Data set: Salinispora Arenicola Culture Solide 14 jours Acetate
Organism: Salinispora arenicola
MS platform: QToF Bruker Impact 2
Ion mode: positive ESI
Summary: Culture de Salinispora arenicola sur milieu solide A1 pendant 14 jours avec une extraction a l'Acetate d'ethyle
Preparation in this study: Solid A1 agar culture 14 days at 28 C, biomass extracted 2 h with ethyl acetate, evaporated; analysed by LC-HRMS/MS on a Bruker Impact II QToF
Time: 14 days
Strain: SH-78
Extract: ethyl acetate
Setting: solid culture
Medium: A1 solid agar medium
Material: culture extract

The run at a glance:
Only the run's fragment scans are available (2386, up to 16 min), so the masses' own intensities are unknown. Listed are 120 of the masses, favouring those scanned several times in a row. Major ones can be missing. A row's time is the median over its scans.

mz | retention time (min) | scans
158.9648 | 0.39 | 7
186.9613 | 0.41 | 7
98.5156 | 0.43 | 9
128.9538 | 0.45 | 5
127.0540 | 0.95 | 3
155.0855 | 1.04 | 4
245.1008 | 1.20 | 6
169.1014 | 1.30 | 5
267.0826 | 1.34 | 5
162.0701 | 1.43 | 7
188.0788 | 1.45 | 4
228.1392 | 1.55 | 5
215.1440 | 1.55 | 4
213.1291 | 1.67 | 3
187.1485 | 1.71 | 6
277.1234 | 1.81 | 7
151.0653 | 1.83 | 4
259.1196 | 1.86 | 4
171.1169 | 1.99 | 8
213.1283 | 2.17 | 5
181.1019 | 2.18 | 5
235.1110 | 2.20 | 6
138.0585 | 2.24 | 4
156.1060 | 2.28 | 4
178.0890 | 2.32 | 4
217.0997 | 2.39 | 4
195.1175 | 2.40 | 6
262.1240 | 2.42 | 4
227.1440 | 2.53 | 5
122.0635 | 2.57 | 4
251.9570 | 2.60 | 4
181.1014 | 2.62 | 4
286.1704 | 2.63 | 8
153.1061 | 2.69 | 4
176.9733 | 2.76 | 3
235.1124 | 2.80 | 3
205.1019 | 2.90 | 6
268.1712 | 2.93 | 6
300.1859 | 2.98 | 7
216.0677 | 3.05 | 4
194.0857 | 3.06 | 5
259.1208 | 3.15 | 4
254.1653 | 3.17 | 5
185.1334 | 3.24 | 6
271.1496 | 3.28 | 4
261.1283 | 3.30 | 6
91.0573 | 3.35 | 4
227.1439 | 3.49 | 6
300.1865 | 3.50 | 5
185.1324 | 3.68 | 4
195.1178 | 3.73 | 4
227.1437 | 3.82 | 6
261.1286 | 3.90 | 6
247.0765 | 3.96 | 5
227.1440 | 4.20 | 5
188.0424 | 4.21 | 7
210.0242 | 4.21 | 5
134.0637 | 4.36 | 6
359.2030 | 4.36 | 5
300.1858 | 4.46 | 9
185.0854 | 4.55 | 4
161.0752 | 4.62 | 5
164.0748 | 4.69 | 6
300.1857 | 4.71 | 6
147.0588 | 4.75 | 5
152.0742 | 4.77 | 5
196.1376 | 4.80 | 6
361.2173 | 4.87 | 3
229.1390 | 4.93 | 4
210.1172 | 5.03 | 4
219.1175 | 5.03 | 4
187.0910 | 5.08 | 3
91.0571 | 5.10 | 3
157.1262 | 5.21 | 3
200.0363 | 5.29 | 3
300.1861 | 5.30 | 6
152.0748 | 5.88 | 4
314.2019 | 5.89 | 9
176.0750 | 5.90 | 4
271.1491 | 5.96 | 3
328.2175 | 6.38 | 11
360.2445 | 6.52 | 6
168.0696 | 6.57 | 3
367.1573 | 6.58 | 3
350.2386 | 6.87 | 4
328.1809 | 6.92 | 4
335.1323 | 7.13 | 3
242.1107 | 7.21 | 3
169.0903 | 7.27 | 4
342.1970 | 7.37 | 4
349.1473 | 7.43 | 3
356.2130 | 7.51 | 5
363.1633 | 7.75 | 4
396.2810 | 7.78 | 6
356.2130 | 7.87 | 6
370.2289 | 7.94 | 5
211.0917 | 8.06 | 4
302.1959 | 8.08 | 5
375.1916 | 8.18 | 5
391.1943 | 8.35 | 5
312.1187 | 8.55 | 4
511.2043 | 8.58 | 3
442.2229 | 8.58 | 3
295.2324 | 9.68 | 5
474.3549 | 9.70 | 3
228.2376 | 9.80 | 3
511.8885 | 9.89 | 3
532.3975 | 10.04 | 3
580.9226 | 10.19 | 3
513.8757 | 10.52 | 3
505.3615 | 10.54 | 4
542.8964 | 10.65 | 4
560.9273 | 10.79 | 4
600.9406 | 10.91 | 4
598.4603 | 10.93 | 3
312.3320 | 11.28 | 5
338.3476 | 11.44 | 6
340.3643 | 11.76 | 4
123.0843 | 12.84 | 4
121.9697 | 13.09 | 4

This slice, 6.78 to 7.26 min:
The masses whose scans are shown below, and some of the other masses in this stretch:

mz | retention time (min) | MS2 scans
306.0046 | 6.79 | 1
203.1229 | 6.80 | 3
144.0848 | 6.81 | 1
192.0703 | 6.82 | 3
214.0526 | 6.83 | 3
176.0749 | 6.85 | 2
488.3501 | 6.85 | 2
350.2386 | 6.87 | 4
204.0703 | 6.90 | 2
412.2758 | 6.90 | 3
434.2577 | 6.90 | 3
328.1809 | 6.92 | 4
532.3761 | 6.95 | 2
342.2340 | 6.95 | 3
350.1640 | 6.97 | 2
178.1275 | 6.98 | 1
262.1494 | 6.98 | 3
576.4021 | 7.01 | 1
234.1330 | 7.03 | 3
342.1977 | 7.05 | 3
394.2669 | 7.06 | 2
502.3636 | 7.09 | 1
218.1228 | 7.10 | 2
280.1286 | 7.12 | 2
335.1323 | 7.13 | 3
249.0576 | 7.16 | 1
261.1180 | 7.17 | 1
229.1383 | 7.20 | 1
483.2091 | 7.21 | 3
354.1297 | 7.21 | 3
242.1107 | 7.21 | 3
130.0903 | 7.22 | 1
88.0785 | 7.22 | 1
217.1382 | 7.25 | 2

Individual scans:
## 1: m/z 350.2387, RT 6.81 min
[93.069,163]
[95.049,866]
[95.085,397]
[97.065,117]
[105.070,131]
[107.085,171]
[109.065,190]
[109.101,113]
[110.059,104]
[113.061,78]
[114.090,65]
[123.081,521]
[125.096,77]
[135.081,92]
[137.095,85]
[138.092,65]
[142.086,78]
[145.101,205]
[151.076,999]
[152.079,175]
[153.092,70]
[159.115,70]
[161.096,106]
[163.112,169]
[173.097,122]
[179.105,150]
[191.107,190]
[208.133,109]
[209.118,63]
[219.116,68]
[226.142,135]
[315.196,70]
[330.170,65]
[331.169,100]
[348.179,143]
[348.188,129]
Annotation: Composition C20H32NO4+; not identified further. This scan alone may not settle the call. Confidence 0.93.
Peak assignments: m/z 315.196 C20H27O3+ (H2O + NH3 lost); m/z 219.116 C17H15+; m/z 209.118 C12H17O3+; m/z 208.133 C12H18NO2+; m/z 191.107 C12H15O2+; m/z 173.097 C12H13O+; m/z 163.112 C11H15O+; m/z 161.096 C11H13O+; m/z 153.092 C9H13O2+; m/z 151.076 C9H11O2+; m/z 145.101 C11H13+; m/z 142.086 C7H12NO2+; m/z 138.092 C8H12NO+; m/z 137.095 C9H13O+; m/z 135.081 C9H11O+; m/z 125.096 C8H13O+; m/z 123.081 C8H11O+; m/z 114.090 C6H12NO+; m/z 110.059 C6H8NO+; m/z 109.101 C8H13+; m/z 109.065 C7H9O+; m/z 107.085 C8H11+; m/z 105.070 C8H9+; m/z 97.065 C6H9O+; m/z 95.085 C7H11+; m/z 95.049 C6H7O+; m/z 93.069 C7H9+

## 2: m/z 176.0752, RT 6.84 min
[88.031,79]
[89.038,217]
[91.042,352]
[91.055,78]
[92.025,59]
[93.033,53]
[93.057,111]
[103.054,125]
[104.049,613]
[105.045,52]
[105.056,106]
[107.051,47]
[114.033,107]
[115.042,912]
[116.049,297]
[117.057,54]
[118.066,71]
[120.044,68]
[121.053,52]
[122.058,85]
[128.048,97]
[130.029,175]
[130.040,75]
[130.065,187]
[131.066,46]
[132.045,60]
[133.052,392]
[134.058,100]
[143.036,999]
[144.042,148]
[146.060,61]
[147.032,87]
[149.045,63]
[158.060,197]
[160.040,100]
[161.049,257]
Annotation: C10H10NO2+; most likely C10H9NO2 as [M+H]+. No structure assigned. Confidence 0.81.
Peak assignments: m/z 160.040 C9H6NO2+ (CH4 lost); m/z 158.060 C10H8NO+ (H2O lost); m/z 146.060 C9H8NO+ (CH2O lost); m/z 143.036 C9H5NO+•; m/z 133.052 C8H7NO+•; m/z 132.045 C8H6NO+ (C2H4O lost); m/z 130.065 C9H8N+ (CH2O2 lost); m/z 120.044 C7H6NO+ (C3H4O lost); m/z 118.066 C8H8N+ (C2H2O2 lost); m/z 116.049 C8H6N+ (C2H4O2 lost); m/z 115.042 C8H5N+•; m/z 104.049 C7H6N+ (C3H4O2 lost); m/z 103.054 C8H7+ (C2H3NO2 lost); m/z 93.057 C6H7N+•; m/z 93.033 C6H5O+ (C4H5NO lost); m/z 91.055 C7H7+ (C3H3NO2 lost); m/z 91.042 C6H5N+•; m/z 89.038 C7H5+ (C3H5NO2 lost)

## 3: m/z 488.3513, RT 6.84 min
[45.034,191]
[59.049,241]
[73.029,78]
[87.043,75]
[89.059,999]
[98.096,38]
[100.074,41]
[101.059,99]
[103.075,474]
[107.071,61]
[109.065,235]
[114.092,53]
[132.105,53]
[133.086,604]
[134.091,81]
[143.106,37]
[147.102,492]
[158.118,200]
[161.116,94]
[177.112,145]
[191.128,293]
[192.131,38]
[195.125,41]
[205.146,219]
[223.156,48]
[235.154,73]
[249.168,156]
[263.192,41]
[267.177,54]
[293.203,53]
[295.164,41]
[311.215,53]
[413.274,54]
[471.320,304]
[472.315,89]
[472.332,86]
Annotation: Composition C22H50NO10+; not identified further. Confidence 0.97. Class: Organooxygen compounds. This scan alone may not settle the call.
Peak assignments: m/z 472.315 C21H46NO10+ (CH4 lost); m/z 413.274 C19H41O9+ (C3H9NO lost); m/z 249.168 C12H25O5+; m/z 235.154 C11H23O5+; m/z 205.146 C13H19NO+•; m/z 191.128 C9H19O4+; m/z 177.112 C8H17O4+; m/z 161.116 C8H17O3+; m/z 158.118 C8H16NO2+; m/z 147.102 C7H15O3+; m/z 133.086 C6H13O3+; m/z 109.065 C7H9O+; m/z 107.071 C4H11O3+; m/z 103.075 C5H11O2+; m/z 101.059 C5H9O2+; m/z 89.059 C4H9O2+; m/z 87.043 C4H7O2+; m/z 73.029 C3H5O2+; m/z 59.049 C3H7O+; m/z 45.034 C2H5O+

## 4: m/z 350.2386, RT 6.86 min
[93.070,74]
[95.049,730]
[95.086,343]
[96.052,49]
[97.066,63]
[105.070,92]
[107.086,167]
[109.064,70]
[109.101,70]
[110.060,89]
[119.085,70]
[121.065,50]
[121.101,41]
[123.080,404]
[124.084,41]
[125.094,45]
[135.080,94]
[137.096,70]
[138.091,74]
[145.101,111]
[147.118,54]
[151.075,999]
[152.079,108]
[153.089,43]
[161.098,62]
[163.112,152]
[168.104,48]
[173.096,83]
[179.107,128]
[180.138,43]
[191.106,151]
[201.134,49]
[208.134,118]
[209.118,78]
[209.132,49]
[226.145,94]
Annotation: Composition C20H32NO4+; not identified further. This scan alone may not settle the call. Confidence 0.97.
Peak assignments: m/z 226.145 C12H20NO3+; m/z 209.118 C12H17O3+; m/z 208.134 C12H18NO2+; m/z 191.106 C12H15O2+; m/z 180.138 C11H18NO+; m/z 179.107 C11H15O2+; m/z 173.096 C12H13O+; m/z 163.112 C11H15O+; m/z 151.075 C9H11O2+; m/z 147.118 C11H15+; m/z 145.101 C11H13+; m/z 138.091 C8H12NO+; m/z 137.096 C9H13O+; m/z 135.080 C9H11O+; m/z 123.080 C8H11O+; m/z 121.101 C9H13+; m/z 121.065 C8H9O+; m/z 119.085 C9H11+; m/z 110.060 C6H8NO+; m/z 109.101 C8H13+; m/z 109.064 C7H9O+; m/z 107.086 C8H11+; m/z 105.070 C8H9+; m/z 95.086 C7H11+; m/z 95.049 C6H7O+; m/z 93.070 C7H9+

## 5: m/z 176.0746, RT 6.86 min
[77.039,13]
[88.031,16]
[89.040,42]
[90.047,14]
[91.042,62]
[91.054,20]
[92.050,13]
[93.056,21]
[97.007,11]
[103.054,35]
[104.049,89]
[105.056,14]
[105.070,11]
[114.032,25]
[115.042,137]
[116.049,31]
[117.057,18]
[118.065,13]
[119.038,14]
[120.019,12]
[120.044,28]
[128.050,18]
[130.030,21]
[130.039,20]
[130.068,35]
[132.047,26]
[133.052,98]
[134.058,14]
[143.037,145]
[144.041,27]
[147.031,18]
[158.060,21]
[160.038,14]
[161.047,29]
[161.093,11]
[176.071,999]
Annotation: C10H10NO2+; most likely C10H9NO2 as [M+H]+. No structure assigned. Confidence 0.81.
Peak assignments: m/z 176.071 C10H10NO2+ (precursor); m/z 161.047 C9H7NO2+•; m/z 158.060 C10H8NO+ (H2O lost); m/z 147.031 C8H5NO2+•; m/z 143.037 C9H5NO+•; m/z 133.052 C8H7NO+•; m/z 128.050 C9H6N+ (CH4O2 lost); m/z 120.044 C7H6NO+ (C3H4O lost); m/z 118.065 C8H8N+ (C2H2O2 lost); m/z 117.057 C8H7N+•; m/z 116.049 C8H6N+ (C2H4O2 lost); m/z 115.042 C8H5N+•; m/z 105.070 C8H9+ (C2HNO2 lost); m/z 104.049 C7H6N+ (C3H4O2 lost); m/z 103.054 C8H7+ (C2H3NO2 lost); m/z 93.056 C6H7N+•; m/z 92.050 C6H6N+ (C4H4O2 lost); m/z 91.054 C7H7+ (C3H3NO2 lost); m/z 91.042 C6H5N+•; m/z 88.031 C7H4+•; m/z 77.039 C6H5+ (C4H5NO2 lost)

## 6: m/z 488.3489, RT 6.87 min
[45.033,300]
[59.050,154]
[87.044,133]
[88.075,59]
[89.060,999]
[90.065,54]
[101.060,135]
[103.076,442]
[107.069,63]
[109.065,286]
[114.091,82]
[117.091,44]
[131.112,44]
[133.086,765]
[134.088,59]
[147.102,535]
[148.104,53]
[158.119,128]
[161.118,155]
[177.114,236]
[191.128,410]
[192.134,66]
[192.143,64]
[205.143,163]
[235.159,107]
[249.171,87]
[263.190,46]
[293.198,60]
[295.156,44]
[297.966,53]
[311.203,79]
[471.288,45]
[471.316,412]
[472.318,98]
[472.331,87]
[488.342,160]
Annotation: Composition C22H50NO10+; not identified further. Confidence 0.99. Class: Organooxygen compounds.
Peak assignments: m/z 488.342 C22H50NO10+ (precursor); m/z 471.316 C22H47O10+ (NH3 lost); m/z 249.171 C12H25O5+; m/z 205.143 C10H21O4+; m/z 191.128 C9H19O4+; m/z 177.114 C11H15NO+•; m/z 161.118 C8H17O3+; m/z 147.102 C7H15O3+; m/z 133.086 C6H13O3+; m/z 117.091 C6H13O2+; m/z 109.065 C7H9O+; m/z 107.069 C4H11O3+; m/z 103.076 C5H11O2+; m/z 101.060 C5H9O2+; m/z 89.060 C4H9O2+; m/z 87.044 C4H7O2+; m/z 59.050 C3H7O+; m/z 45.033 C2H5O+

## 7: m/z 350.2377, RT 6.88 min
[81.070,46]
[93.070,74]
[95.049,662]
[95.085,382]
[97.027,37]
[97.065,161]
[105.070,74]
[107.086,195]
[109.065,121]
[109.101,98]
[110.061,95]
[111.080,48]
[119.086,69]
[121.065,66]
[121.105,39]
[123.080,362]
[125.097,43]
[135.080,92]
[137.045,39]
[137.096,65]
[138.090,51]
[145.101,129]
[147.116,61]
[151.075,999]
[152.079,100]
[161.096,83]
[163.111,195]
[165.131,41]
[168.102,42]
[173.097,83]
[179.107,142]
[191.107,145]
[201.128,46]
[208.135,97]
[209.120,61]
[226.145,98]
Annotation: Composition C20H32NO4+; not identified further. Confidence 1.00.
Peak assignments: m/z 226.145 C12H20NO3+; m/z 201.128 C14H17O+; m/z 191.107 C12H15O2+; m/z 179.107 C11H15O2+; m/z 173.097 C12H13O+; m/z 168.102 C9H14NO2+; m/z 163.111 C11H15O+; m/z 161.096 C11H13O+; m/z 151.075 C9H11O2+; m/z 147.116 C11H15+; m/z 145.101 C11H13+; m/z 138.090 C8H12NO+; m/z 137.096 C9H13O+; m/z 135.080 C9H11O+; m/z 125.097 C8H13O+; m/z 123.080 C8H11O+; m/z 121.065 C8H9O+; m/z 119.086 C9H11+; m/z 111.080 C7H11O+; m/z 110.061 C6H8NO+; m/z 109.101 C8H13+; m/z 109.065 C7H9O+; m/z 107.086 C8H11+; m/z 105.070 C8H9+; m/z 97.065 C6H9O+; m/z 95.085 C7H11+; m/z 95.049 C6H7O+; m/z 93.070 C7H9+; m/z 81.070 C6H9+

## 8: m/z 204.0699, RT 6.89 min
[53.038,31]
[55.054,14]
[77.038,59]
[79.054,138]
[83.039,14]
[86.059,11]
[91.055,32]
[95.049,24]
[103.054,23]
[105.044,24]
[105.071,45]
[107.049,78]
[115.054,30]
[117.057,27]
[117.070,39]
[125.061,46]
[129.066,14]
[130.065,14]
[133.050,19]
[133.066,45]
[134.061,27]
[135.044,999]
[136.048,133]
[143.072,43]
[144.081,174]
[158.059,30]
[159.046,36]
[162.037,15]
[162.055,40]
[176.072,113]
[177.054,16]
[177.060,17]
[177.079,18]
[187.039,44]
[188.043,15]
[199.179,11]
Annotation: C11H10NO3+; most likely C11H9NO3 as [M+H]+. No structure assigned. Confidence 0.75.
Peak assignments: m/z 187.039 C11H7O3+ (NH3 lost); m/z 135.044 C8H7O2+ (C3H3NO lost); m/z 133.066 C9H9O+ (C2HNO2 lost); m/z 107.049 C7H7O+ (C4H3NO2 lost); m/z 79.054 C6H7+; m/z 77.038 C6H5+

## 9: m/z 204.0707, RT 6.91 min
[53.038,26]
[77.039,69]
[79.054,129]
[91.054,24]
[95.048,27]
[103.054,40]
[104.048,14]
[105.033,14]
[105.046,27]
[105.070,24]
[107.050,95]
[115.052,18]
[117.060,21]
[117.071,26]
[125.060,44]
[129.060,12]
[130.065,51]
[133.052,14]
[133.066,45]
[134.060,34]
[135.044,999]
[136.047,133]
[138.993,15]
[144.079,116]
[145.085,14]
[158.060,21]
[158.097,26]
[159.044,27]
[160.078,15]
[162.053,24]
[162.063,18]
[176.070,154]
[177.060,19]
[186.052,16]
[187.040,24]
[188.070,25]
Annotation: C11H10NO3+; most likely C11H9NO3 as [M+H]+. No structure assigned. Confidence 0.75.
Peak assignments: m/z 176.070 C10H10NO2+ (CO lost); m/z 135.044 C8H7O2+ (C3H3NO lost); m/z 133.066 C9H9O+ (C2HNO2 lost); m/z 130.065 C9H8N+ (C2H2O3 lost); m/z 107.050 C7H7O+ (C4H3NO2 lost); m/z 79.054 C6H7+; m/z 77.039 C6H5+

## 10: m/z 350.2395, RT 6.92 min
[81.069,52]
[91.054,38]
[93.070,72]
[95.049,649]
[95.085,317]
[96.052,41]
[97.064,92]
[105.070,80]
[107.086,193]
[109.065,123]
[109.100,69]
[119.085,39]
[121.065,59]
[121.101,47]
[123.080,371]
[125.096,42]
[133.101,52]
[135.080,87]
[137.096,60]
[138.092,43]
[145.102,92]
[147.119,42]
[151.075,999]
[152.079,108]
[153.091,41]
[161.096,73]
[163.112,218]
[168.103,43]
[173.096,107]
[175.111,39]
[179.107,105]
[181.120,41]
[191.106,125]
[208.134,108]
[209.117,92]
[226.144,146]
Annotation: Composition C20H32NO4+; not identified further. This scan alone may not settle the call. Confidence 0.94.
Peak assignments: m/z 226.144 C12H20NO3+; m/z 209.117 C12H17O3+; m/z 208.134 C12H18NO2+; m/z 191.106 C12H15O2+; m/z 179.107 C11H15O2+; m/z 173.096 C12H13O+; m/z 163.112 C11H15O+; m/z 161.096 C11H13O+; m/z 153.091 C9H13O2+; m/z 151.075 C9H11O2+; m/z 145.102 C11H13+; m/z 138.092 C8H12NO+; m/z 137.096 C9H13O+; m/z 135.080 C9H11O+; m/z 133.101 C10H13+; m/z 125.096 C8H13O+; m/z 123.080 C8H11O+; m/z 121.101 C9H13+; m/z 121.065 C8H9O+; m/z 109.100 C8H13+; m/z 109.065 C7H9O+; m/z 107.086 C8H11+; m/z 105.070 C8H9+; m/z 97.064 C6H9O+; m/z 95.085 C7H11+; m/z 95.049 C6H7O+; m/z 93.070 C7H9+; m/z 81.069 C6H9+

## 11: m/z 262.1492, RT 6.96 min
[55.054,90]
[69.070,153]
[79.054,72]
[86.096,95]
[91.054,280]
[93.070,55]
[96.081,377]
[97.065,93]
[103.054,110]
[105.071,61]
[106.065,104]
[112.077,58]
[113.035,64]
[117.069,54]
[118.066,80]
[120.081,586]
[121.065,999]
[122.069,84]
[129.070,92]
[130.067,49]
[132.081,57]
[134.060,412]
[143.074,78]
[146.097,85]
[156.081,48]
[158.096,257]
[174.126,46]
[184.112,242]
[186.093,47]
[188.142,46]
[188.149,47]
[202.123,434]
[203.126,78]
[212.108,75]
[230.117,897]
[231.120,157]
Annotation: Ion formula probably C15H20NO3+. Confidence 0.70.
Peak assignments: m/z 230.117 C14H16NO2+ (CH4O lost); m/z 212.108 C14H14NO+; m/z 202.123 C13H16NO+ (C2H4O2 lost); m/z 184.112 C13H14N+ (C2H6O3 lost); m/z 158.096 C11H12N+; m/z 156.081 C11H10N+; m/z 146.097 C10H12N+; m/z 134.060 C8H8NO+; m/z 132.081 C9H10N+; m/z 129.070 C10H9+; m/z 121.065 C8H9O+; m/z 120.081 C8H10N+; m/z 118.066 C8H8N+; m/z 117.069 C9H9+; m/z 112.077 C6H10NO+; m/z 106.065 C7H8N+; m/z 105.071 C8H9+; m/z 103.054 C8H7+; m/z 97.065 C6H9O+; m/z 96.081 C6H10N+; m/z 93.070 C7H9+; m/z 91.054 C7H7+; m/z 86.096 C5H12N+; m/z 79.054 C6H7+; m/z 69.070 C5H9+; m/z 55.054 C4H7+

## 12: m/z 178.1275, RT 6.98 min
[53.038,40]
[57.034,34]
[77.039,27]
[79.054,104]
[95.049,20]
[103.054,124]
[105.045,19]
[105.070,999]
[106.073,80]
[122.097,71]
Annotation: Ion formula probably C11H16NO+. Confidence 0.85.
Peak assignments: m/z 122.097 C8H12N+ (C3H4O lost); m/z 105.070 C8H9+ (C3H7NO lost); m/z 103.054 C8H7+ (C3H9NO lost); m/z 79.054 C6H7+ (C5H9NO lost)

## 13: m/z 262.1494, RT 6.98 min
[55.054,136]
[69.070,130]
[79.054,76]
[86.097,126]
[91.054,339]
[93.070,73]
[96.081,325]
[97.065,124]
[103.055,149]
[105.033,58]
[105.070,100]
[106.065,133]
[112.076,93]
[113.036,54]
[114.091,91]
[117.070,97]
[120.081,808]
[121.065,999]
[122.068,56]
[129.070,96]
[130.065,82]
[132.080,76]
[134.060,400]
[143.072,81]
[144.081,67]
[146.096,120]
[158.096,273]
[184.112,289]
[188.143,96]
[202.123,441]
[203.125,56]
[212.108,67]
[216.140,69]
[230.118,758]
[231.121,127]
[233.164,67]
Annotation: Ion formula probably C15H20NO3+. Confidence 0.70.
Peak assignments: m/z 230.118 C14H16NO2+ (CH4O lost); m/z 216.140 C14H18NO+ (CH2O2 lost); m/z 212.108 C14H14NO+; m/z 202.123 C13H16NO+ (C2H4O2 lost); m/z 188.143 C13H18N+ (C2H2O3 lost); m/z 184.112 C13H14N+ (C2H6O3 lost); m/z 158.096 C11H12N+; m/z 146.096 C10H12N+; m/z 144.081 C10H10N+; m/z 134.060 C8H8NO+; m/z 132.080 C9H10N+; m/z 130.065 C9H8N+; m/z 129.070 C10H9+; m/z 121.065 C8H9O+; m/z 120.081 C8H10N+; m/z 117.070 C9H9+; m/z 114.091 C6H12NO+; m/z 112.076 C6H10NO+; m/z 106.065 C7H8N+; m/z 105.070 C8H9+; m/z 105.033 C7H5O+; m/z 103.055 C8H7+; m/z 97.065 C6H9O+; m/z 96.081 C6H10N+; m/z 93.070 C7H9+; m/z 91.054 C7H7+; m/z 86.097 C5H12N+; m/z 79.054 C6H7+; m/z 69.070 C5H9+; m/z 55.054 C4H7+

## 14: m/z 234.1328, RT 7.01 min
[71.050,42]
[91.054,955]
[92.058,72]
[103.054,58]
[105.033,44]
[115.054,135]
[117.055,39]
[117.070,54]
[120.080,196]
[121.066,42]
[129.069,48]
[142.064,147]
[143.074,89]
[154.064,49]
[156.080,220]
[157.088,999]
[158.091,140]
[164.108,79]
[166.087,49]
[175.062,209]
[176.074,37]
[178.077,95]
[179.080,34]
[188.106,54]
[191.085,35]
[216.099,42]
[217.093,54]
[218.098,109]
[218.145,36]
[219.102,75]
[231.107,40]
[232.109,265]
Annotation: C17H16N+; most likely C17H15N as [M+H]+. No structure assigned. Confidence 0.74.
Peak assignments: m/z 218.098 C16H12N+ (CH4 lost); m/z 157.088 C11H11N+•; m/z 156.080 C11H10N+ (C6H6 lost); m/z 142.064 C10H8N+ (C7H8 lost); m/z 129.069 C10H9+; m/z 120.080 C8H10N+; m/z 117.070 C9H9+; m/z 115.054 C9H7+; m/z 103.054 C8H7+; m/z 91.054 C7H7+

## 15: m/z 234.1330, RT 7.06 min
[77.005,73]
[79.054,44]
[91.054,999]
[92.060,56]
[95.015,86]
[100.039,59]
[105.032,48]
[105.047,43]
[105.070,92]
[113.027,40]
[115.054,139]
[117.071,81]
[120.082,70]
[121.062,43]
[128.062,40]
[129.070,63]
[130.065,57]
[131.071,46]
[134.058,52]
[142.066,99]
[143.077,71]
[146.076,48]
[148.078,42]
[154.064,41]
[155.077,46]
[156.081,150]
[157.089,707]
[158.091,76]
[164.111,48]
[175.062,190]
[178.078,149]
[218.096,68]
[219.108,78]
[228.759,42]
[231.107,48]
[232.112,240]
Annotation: C17H16N+; most likely C17H15N as [M+H]+. No structure assigned. Confidence 0.72.
Peak assignments: m/z 218.096 C16H12N+ (CH4 lost); m/z 178.078 C14H10+•; m/z 157.089 C11H11N+•; m/z 156.081 C11H10N+ (C6H6 lost); m/z 154.064 C11H8N+ (C6H8 lost); m/z 142.066 C10H8N+ (C7H8 lost); m/z 130.065 C9H8N+; m/z 129.070 C10H9+; m/z 115.054 C9H7+; m/z 105.070 C8H9+; m/z 91.054 C7H7+; m/z 79.054 C6H7+

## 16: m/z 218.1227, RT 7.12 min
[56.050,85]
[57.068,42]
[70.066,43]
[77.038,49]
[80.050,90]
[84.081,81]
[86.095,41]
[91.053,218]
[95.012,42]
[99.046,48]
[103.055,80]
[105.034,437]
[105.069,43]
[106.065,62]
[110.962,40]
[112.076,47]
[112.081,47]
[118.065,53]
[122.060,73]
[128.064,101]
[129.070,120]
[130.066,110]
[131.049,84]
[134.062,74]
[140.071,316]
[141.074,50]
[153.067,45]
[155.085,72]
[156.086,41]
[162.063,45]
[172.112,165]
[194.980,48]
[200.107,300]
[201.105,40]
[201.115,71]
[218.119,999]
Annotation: C13H16NO2+; most likely C13H15NO2 as [M+H]+. No structure assigned. Confidence 0.74.
Peak assignments: m/z 218.119 C13H16NO2+ (precursor); m/z 201.115 C13H15NO+•; m/z 200.107 C13H14NO+ (H2O lost); m/z 172.112 C12H14N+ (CH2O2 lost); m/z 155.085 C12H11+ (CH5NO2 lost); m/z 140.071 C7H10NO2+ (C6H6 lost); m/z 131.049 C9H7O+ (C4H9NO lost); m/z 130.066 C9H8N+ (C4H8O2 lost); m/z 129.070 C10H9+ (C3H7NO2 lost); m/z 122.060 C7H8NO+ (C6H8O lost); m/z 118.065 C8H8N+; m/z 112.076 C6H10NO+; m/z 106.065 C7H8N+; m/z 105.069 C8H9+; m/z 105.034 C7H5O+; m/z 103.055 C8H7+; m/z 95.012 C5H3O2+; m/z 84.081 C5H10N+; m/z 80.050 C5H6N+; m/z 77.038 C6H5+; m/z 70.066 C4H8N+; m/z 56.050 C3H6N+
Structure candidates for C13H15NO2 [M+H]+, most likely first: Securinine, O=C1C=C2C=CC3CC2(O1)C1CCCCN31, p=11%; Fenimide, CCC1C(=O)NC(=O)C1(C)c1ccccc1, p=6%; something else, p=83%

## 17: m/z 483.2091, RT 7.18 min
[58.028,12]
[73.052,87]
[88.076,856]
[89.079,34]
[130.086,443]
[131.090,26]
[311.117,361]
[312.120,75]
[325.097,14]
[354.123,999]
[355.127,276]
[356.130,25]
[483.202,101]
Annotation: Likely 7-Hydroxystaurosporine, CNC1CC2OC(C)(C1OC)n1c3ccccc3c3c4c(c5c6ccccc6n2c5c31)C(=O)NC4O or a close isomer (C28H26N4O4, [M+H]+). Confidence 0.76. Class: Indoles and derivatives.
Peak assignments: m/z 483.202 C28H27N4O4+ (precursor); m/z 354.123 C22H16N3O2+; m/z 311.117 C21H15N2O+; m/z 130.086 C6H12NO2+; m/z 88.076 C4H10NO+

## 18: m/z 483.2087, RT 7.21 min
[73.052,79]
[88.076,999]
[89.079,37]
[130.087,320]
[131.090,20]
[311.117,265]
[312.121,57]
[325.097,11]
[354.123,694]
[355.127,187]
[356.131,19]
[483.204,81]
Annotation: Likely 7-Hydroxystaurosporine, CNC1CC2OC(C)(C1OC)n1c3ccccc3c3c4c(c5c6ccccc6n2c5c31)C(=O)NC4O or a close isomer (C28H26N4O4, [M+H]+). Confidence 0.76. Class: Indoles and derivatives.
Peak assignments: m/z 483.204 C28H27N4O4+ (precursor); m/z 354.123 C22H16N3O2+; m/z 311.117 C21H15N2O+; m/z 130.087 C6H12NO2+; m/z 88.076 C4H10NO+

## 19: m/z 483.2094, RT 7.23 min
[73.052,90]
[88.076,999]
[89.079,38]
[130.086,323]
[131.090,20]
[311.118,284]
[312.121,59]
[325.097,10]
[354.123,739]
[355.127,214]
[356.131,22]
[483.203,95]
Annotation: Likely 7-Hydroxystaurosporine, CNC1CC2OC(C)(C1OC)n1c3ccccc3c3c4c(c5c6ccccc6n2c5c31)C(=O)NC4O or a close isomer (C28H26N4O4, [M+H]+). Confidence 0.76. Class: Indoles and derivatives.
Peak assignments: m/z 483.203 C28H27N4O4+ (precursor); m/z 354.123 C22H16N3O2+; m/z 311.118 C21H15N2O+; m/z 130.086 C6H12NO2+; m/z 88.076 C4H10NO+

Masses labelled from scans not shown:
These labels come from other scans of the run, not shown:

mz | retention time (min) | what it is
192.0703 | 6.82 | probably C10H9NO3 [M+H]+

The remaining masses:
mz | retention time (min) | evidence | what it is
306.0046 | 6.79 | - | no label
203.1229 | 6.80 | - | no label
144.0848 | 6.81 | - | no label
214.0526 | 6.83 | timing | probably [M+Na]+ of the molecule that gives 192.0703 (C10H9NO3)
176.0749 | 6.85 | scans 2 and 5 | probably C10H9NO2 [M+H]+
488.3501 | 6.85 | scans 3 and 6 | probably C22H50NO10+
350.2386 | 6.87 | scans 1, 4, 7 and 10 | probably C20H32NO4+
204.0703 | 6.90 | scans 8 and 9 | probably C11H9NO3 [M+H]+
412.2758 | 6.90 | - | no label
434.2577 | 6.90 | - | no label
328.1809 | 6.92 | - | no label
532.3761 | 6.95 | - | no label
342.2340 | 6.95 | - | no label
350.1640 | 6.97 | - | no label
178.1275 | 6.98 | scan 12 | tentatively C11H16NO+
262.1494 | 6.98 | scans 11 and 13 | tentatively C15H20NO3+
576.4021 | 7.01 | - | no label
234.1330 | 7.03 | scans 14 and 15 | probably C17H15N [M+H]+
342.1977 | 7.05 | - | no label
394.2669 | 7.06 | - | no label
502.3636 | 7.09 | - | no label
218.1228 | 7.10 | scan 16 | probably C13H15NO2 [M+H]+
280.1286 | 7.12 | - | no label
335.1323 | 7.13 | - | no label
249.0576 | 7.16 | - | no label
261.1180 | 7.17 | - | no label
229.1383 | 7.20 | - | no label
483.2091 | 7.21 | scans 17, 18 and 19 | likely 7-Hydroxystaurosporine or an isomer, C28H26N4O4 [M+H]+
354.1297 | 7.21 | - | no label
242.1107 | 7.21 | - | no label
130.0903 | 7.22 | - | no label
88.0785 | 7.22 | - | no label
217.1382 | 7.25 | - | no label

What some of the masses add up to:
- At 6.82 min, 2 masses probably come from one molecule, C10H9NO3: 192.0703 [M+H]+ and 214.0526 [M+Na]+.